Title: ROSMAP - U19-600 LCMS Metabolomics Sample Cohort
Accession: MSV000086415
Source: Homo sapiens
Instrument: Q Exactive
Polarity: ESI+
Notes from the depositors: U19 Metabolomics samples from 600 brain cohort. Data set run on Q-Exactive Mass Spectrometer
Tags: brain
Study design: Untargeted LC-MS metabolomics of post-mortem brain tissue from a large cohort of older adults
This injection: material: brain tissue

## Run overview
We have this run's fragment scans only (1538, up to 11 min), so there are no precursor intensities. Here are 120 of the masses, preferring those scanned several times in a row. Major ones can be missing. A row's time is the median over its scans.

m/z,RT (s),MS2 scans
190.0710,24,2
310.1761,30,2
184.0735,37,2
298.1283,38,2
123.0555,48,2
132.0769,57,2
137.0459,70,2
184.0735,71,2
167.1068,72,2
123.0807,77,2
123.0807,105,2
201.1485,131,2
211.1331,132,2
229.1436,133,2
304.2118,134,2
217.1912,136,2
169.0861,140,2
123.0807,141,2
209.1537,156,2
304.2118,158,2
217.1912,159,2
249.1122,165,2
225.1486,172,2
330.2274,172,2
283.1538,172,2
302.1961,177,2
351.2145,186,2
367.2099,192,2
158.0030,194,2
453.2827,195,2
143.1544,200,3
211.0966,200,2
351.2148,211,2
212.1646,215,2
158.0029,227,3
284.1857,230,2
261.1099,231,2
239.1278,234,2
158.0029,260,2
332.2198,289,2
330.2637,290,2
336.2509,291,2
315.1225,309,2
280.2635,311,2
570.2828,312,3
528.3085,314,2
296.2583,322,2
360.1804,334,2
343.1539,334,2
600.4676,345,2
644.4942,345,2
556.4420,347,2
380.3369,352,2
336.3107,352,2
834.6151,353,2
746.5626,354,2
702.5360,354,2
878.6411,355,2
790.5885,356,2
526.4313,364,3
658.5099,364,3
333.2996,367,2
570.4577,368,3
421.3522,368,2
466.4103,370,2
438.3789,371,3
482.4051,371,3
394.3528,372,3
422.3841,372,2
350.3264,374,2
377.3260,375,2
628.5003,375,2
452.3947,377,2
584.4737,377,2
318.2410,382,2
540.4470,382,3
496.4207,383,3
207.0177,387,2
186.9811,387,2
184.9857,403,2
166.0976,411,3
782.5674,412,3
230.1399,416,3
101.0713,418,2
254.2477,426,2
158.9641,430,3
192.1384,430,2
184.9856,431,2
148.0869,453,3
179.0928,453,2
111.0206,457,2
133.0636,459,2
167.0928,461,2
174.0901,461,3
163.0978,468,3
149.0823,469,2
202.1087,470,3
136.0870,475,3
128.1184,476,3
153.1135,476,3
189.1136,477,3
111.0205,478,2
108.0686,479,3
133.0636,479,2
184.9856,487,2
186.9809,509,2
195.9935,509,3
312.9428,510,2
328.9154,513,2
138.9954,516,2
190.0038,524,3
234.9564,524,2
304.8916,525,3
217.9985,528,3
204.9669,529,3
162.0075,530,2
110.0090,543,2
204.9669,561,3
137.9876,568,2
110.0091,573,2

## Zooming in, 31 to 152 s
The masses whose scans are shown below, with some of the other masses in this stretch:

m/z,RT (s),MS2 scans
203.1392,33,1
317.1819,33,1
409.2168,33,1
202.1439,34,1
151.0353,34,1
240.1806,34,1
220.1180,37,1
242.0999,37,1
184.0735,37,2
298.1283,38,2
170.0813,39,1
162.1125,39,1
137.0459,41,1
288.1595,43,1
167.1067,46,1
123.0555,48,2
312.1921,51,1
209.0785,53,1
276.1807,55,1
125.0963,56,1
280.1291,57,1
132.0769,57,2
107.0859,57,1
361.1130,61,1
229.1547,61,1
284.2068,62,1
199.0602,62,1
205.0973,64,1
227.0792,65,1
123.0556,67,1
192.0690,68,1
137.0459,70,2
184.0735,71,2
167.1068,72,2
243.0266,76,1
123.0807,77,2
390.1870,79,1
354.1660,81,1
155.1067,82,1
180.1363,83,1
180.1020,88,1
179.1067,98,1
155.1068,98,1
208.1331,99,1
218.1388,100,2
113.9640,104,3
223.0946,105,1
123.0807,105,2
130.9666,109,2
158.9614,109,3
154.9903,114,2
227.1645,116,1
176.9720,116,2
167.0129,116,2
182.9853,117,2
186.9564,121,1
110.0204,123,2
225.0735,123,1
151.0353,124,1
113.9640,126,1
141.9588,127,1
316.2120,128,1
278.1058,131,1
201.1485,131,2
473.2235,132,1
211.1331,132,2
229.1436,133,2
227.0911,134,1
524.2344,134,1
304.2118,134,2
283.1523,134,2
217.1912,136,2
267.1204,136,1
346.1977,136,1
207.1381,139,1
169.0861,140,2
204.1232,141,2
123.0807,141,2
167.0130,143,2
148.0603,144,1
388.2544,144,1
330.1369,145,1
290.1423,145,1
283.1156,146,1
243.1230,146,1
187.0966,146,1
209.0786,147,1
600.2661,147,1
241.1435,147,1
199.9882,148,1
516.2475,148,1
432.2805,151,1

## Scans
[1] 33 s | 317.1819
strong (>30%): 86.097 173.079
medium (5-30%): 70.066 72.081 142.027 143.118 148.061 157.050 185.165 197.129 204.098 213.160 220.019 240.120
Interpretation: C13H25N4O5+; most likely C13H24N4O5 as [M+H]+. No structure assigned.

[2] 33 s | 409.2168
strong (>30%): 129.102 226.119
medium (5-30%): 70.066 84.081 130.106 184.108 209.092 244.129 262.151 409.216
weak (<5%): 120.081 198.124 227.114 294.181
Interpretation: By mass alone: 129.102 C6H13N2O+, 84.081 C5H10N+. Formula: undetermined. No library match.

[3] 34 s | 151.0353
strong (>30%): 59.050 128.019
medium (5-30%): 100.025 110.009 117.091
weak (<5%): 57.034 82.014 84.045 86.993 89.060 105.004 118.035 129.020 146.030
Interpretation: Probably not a sample metabolite as such: magnesium adduct ion, MgC5H7N2O2+. A better scan would help confirm this.

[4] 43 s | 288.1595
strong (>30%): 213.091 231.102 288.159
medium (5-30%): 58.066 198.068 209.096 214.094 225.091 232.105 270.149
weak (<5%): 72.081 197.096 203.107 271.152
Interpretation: Neutral formula C17H21NO3 ([M+H]+); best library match galanthamine, SMILES c12c3ccc(OC)c1OC1CC(O)C=CC21CCN(C)C3. Class: Amaryllidaceae alkaloids.

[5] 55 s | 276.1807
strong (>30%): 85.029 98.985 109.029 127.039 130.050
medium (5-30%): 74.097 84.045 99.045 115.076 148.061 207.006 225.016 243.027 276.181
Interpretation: Lipid: CAR 6:0;O (C13H25NO5, [M+H]+).

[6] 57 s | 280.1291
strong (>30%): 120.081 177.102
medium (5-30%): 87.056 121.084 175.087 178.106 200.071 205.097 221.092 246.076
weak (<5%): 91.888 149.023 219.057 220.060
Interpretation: C13H18N3O4+; most likely C13H17N3O4 as [M+H]+. No structure assigned. Class: Carboxylic acids and derivatives.
Chance of each structure for C13H17N3O4 [M+H]+: 12% asparaginyl-phenylalanine, NC(=O)CC(N)C(=O)NC(Cc1ccccc1)C(=O)O; 5% Gly-Phe-Gly, NCC(=O)NC(Cc1ccccc1)C(=O)NCC(=O)O; 83% other

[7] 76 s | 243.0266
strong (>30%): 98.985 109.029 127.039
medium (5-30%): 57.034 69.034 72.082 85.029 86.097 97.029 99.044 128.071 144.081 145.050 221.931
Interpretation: The ion is C6H12O8P+. Class: Organooxygen compounds.

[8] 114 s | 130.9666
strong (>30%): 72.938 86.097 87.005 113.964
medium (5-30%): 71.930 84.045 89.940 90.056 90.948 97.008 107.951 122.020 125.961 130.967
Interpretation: Probably not a sample metabolite as such: iron adduct ion, FeC2H5NO2+.

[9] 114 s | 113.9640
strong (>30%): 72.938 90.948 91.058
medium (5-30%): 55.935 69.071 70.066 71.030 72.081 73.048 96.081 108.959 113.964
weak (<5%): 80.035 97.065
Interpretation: Probably not a sample metabolite as such: iron adduct ion, FeC2H4NO+.

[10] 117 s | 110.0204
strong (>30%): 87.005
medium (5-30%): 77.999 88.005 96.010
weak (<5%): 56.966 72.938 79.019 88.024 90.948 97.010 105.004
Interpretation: Likely inorganic or metal-containing ion. A better scan would help confirm this.

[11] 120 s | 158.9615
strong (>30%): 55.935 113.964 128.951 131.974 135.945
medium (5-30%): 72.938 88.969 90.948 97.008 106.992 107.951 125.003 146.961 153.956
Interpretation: Likely salt cluster ion.

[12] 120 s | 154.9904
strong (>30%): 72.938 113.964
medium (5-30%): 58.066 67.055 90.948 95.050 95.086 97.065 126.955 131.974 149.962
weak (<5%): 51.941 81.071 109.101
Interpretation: Likely inorganic or metal-containing ion.

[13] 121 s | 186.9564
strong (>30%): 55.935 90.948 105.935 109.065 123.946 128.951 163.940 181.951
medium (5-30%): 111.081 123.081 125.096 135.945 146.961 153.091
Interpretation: Likely inorganic or metal-containing ion.

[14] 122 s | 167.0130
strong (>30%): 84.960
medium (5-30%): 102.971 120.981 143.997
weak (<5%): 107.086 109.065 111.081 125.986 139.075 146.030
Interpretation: Likely inorganic or metal-containing ion.

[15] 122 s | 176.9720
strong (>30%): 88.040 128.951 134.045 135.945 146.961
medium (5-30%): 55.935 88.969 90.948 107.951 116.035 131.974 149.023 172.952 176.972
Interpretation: Likely inorganic or metal-containing ion.

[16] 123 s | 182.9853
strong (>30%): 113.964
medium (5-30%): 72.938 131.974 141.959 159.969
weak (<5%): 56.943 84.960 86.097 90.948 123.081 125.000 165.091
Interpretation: Likely inorganic or metal-containing ion.

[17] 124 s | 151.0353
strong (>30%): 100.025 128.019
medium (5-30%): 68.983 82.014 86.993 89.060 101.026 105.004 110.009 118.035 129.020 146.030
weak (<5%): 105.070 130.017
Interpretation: Probably not a sample metabolite as such: magnesium adduct ion, MgC5H7N2O2+.

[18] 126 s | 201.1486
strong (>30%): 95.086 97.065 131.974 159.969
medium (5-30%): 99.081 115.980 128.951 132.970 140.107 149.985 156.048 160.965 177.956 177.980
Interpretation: C11H21O3+; most likely C11H20O3 as [M+H]+. No structure assigned. Much of the strong signal is not assigned to this ion.

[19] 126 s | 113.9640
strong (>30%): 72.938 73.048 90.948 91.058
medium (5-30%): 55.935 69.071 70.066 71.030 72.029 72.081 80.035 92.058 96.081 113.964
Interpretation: Probably not a sample metabolite as such: iron adduct ion, FeC2H4NO+.

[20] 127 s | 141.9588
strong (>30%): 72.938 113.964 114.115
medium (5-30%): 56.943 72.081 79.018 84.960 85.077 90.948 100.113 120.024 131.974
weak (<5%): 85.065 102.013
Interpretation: Likely inorganic or metal-containing ion.

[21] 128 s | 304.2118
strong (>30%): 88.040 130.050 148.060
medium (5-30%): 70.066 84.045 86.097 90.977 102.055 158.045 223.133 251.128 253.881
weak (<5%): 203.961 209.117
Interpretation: C15H30NO5+; most likely C15H29NO5 as [M+H]+. No structure assigned.

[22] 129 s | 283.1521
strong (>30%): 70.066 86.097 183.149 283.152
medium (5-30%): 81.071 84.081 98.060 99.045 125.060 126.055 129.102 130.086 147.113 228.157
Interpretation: By mass alone: 147.113 C6H15N2O2+, 130.086 C6H12NO2+, 98.060 C5H8NO+, 86.097 C5H12N+, 84.081 C5H10N+. Formula: undetermined. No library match.

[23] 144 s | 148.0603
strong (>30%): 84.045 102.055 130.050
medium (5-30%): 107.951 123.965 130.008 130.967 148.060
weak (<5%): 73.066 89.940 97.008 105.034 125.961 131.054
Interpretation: Losses from the precursor: H2O to 130.050, CH2O2 to 102.055, CH2O2 + H2O to 84.045. Likely glutamic acid, NC(CCC(=O)O)C(=O)O (C5H9NO4, [M+H]+). Class: Carboxylic acids and derivatives. A better scan would help confirm this.
Chance of each structure for C5H9NO4 [M+H]+: 88% glutamic acid, NC(CCC(=O)O)C(=O)O; 12% other

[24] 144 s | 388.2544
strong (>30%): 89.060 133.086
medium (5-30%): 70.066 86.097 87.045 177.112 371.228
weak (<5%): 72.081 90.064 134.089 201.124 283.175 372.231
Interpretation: Losses from the precursor: NH3 to 371.228. Likely Octaethylene glycol, OCCOCCOCCOCCOCCOCCOCCOCCO (C16H34O9, [M+NH4]+). Class: Organooxygen compounds.
Chance of each structure for C16H34O9 [M+NH4]+: 89% Octaethylene glycol, OCCOCCOCCOCCOCCOCCOCCOCCO; 11% other

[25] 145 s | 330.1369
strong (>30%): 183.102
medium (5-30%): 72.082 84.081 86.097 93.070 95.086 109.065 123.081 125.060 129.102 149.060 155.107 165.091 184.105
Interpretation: By mass alone: 125.060 C7H9O2+, 109.065 C7H9O+, 93.070 C7H9+, 86.097 C5H12N+, 84.081 C5H10N+. Candidate ion formulas, none certain: C15H24NO5S+ 0.31. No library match.

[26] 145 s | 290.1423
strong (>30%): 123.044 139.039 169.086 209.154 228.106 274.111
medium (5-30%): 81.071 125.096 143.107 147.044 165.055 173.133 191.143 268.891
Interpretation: Ion formula probably C13H24NO4S+. This spectrum alone may not be enough to confirm it.

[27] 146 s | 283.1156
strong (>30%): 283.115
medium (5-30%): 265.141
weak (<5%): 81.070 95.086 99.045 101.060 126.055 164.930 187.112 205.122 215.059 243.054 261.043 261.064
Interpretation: Ion formula probably C12H20NaO6+. Another ion of the same compound would help confirm this.

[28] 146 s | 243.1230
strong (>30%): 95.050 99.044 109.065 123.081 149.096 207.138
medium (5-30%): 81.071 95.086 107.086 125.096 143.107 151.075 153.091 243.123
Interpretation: Losses from the precursor: C6H10O5 to 81.071. C12H19O5+; most likely C12H18O5 as [M+H]+. No structure assigned.

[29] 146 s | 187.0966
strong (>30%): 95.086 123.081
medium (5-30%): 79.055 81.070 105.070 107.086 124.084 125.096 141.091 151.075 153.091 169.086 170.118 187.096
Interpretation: Losses from the precursor: 2 H2O to 151.075, CH2O2 to 141.091, CH2O2 + H2O to 123.081. C9H15O4+; most likely C9H14O4 as [M+H]+. No structure assigned.

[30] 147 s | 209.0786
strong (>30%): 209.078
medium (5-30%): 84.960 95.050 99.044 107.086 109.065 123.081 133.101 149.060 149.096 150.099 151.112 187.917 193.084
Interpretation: Comes out with scan 29, and the two masses fit one molecule, C9H14O4, as [M+H]+ there and [M+Na]+ here. Without that clue: By mass alone: 123.081 C8H11O+, 109.065 C7H9O+, 107.086 C8H11+, 99.044 C5H7O2+, 95.050 C6H7O+. Formula: undetermined. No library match.

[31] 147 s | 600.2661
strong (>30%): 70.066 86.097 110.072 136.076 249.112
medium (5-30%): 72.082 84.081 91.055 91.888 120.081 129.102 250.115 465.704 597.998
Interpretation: The ion is C28H42NO13+. Class: Lignan glycosides. A better scan would help confirm this.

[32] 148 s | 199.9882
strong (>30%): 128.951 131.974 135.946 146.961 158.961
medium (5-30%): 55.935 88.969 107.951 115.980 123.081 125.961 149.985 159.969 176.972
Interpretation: Likely inorganic or metal-containing ion.

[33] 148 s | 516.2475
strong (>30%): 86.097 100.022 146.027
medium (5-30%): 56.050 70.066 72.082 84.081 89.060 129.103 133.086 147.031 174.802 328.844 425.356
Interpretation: By mass alone: 133.086 C6H13O3+, 129.103 C6H13N2O+, 86.097 C5H12N+, 84.081 C5H10N+. Formula: undetermined. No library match.

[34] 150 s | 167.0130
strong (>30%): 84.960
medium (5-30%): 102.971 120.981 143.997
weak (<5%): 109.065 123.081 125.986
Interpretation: Likely inorganic or metal-containing ion.

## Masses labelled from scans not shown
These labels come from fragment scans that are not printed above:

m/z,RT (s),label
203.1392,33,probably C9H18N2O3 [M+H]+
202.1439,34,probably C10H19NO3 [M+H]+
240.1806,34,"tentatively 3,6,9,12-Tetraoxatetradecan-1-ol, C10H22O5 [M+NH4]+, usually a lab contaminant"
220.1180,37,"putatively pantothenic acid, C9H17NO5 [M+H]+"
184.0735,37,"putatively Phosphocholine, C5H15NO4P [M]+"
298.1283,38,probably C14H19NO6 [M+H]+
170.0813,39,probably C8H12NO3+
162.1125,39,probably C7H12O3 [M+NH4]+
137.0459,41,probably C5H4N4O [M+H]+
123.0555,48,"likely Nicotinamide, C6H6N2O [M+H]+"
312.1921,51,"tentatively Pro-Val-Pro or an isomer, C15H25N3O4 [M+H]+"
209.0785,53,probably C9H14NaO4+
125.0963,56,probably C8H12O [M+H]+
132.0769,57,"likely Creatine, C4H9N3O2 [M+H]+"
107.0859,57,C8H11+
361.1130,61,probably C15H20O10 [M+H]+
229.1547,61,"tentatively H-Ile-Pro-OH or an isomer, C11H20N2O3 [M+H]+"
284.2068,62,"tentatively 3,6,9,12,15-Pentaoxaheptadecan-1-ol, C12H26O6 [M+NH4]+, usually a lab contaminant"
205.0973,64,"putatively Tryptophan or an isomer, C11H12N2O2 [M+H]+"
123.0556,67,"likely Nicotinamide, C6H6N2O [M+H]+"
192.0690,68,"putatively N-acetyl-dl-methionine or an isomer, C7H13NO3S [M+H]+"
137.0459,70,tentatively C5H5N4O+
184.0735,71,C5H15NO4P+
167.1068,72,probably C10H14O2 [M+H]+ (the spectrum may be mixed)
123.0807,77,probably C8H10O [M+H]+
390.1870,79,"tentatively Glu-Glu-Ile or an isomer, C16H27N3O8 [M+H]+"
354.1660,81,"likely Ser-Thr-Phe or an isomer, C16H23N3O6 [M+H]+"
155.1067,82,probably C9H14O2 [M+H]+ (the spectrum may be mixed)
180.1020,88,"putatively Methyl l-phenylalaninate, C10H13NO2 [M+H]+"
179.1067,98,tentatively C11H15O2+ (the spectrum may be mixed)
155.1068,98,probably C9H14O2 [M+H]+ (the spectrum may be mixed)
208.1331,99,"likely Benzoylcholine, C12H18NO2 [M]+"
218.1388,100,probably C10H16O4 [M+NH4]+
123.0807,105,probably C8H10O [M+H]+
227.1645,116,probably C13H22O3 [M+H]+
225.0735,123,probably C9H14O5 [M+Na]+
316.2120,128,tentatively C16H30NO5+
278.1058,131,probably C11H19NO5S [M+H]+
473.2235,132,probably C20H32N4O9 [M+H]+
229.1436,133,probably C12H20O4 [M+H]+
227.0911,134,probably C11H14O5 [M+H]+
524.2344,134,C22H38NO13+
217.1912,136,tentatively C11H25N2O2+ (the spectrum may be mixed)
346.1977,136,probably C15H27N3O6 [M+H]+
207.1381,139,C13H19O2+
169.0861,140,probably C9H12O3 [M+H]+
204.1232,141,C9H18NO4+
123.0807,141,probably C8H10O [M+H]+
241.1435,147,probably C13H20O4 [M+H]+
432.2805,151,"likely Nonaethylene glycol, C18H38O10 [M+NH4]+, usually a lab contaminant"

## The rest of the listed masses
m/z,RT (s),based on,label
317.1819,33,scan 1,probably C13H24N4O5 [M+H]+
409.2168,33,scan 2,unknown
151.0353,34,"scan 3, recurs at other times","probably a magnesium adduct ion (perhaps background, or a peak's tail)"
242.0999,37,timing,probably [M+Na]+ of the molecule that gives 220.1180 (putatively pantothenic acid)
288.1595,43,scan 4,"putatively galanthamine, C17H21NO3 [M+H]+"
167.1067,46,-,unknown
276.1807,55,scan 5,"CAR 6:0;O, C13H25NO5 [M+H]+"
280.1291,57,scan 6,probably C13H17N3O4 [M+H]+
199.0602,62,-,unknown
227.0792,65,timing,probably [M+Na]+ of the molecule that gives 205.0973 (putatively Tryptophan or an isomer)
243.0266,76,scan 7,C6H12O8P+
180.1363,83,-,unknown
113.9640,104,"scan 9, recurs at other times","probably an iron adduct ion (perhaps background, or a peak's tail)"
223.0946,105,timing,probably [M+Na]+ of the molecule that gives 218.1388 (C10H16O4)
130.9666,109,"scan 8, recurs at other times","probably an iron adduct ion (perhaps background, or a peak's tail)"
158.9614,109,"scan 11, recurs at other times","probably a salt cluster ion (perhaps background, or a peak's tail)"
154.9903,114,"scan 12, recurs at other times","probably an inorganic or metal-containing ion (perhaps background, or a peak's tail)"
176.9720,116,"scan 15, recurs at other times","probably an inorganic or metal-containing ion (perhaps background, or a peak's tail)"
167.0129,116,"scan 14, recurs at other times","probably an inorganic or metal-containing ion (perhaps background, or a peak's tail)"
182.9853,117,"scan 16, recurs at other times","probably an inorganic or metal-containing ion (perhaps background, or a peak's tail)"
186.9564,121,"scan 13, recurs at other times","probably an inorganic or metal-containing ion (perhaps background, or a peak's tail)"
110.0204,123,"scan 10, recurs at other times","probably an inorganic or metal-containing ion (perhaps background, or a peak's tail)"
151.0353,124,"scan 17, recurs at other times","probably a magnesium adduct ion (perhaps background, or a peak's tail)"
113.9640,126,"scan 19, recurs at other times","probably an iron adduct ion (perhaps background, or a peak's tail)"
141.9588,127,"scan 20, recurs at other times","probably an inorganic or metal-containing ion (perhaps background, or a peak's tail)"
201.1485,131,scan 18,probably C11H20O3 [M+H]+ (the spectrum may be mixed)
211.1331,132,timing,probably [M+H-H2O]+ of the molecule that gives 229.1436 (C12H20O4)
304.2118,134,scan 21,probably C15H29NO5 [M+H]+
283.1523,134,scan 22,unknown
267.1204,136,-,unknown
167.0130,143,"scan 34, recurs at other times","probably an inorganic or metal-containing ion (perhaps background, or a peak's tail)"
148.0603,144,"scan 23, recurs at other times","likely glutamic acid, C5H9NO4 [M+H]+ (perhaps background, or a peak's tail)"
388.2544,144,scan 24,"likely Octaethylene glycol, C16H34O9 [M+NH4]+, usually a lab contaminant"
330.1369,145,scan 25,unknown
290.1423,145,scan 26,tentatively C13H24NO4S+
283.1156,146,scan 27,tentatively C12H20NaO6+
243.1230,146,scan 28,probably C12H18O5 [M+H]+
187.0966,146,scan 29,probably C9H14O4 [M+H]+
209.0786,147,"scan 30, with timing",probably [M+Na]+ of the molecule that gives 187.0966 (C9H14O4)
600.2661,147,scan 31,probably C28H42NO13+
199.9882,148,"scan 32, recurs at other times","probably an inorganic or metal-containing ion (perhaps background, or a peak's tail)"
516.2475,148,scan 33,unknown

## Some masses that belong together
- At 37 s, 2 masses probably come from one molecule, putatively pantothenic acid (C9H17NO5): 220.1180 [M+H]+ and 242.0999 [M+Na]+.
- At 64 s, 2 masses probably come from one molecule, putatively Tryptophan or an isomer (C11H12N2O2): 205.0973 [M+H]+ and 227.0792 [M+Na]+.
- At 100 s, 2 masses probably come from one molecule, C10H16O4: 218.1388 [M+NH4]+ and 223.0946 [M+Na]+.
- At 133 s, 2 masses probably come from one molecule, C12H20O4: 229.1436 [M+H]+ and 211.1331 [M+H-H2O]+.
- At 146 s, 2 masses probably come from one molecule, C9H14O4: 187.0966 [M+H]+ and 209.0786 [M+Na]+.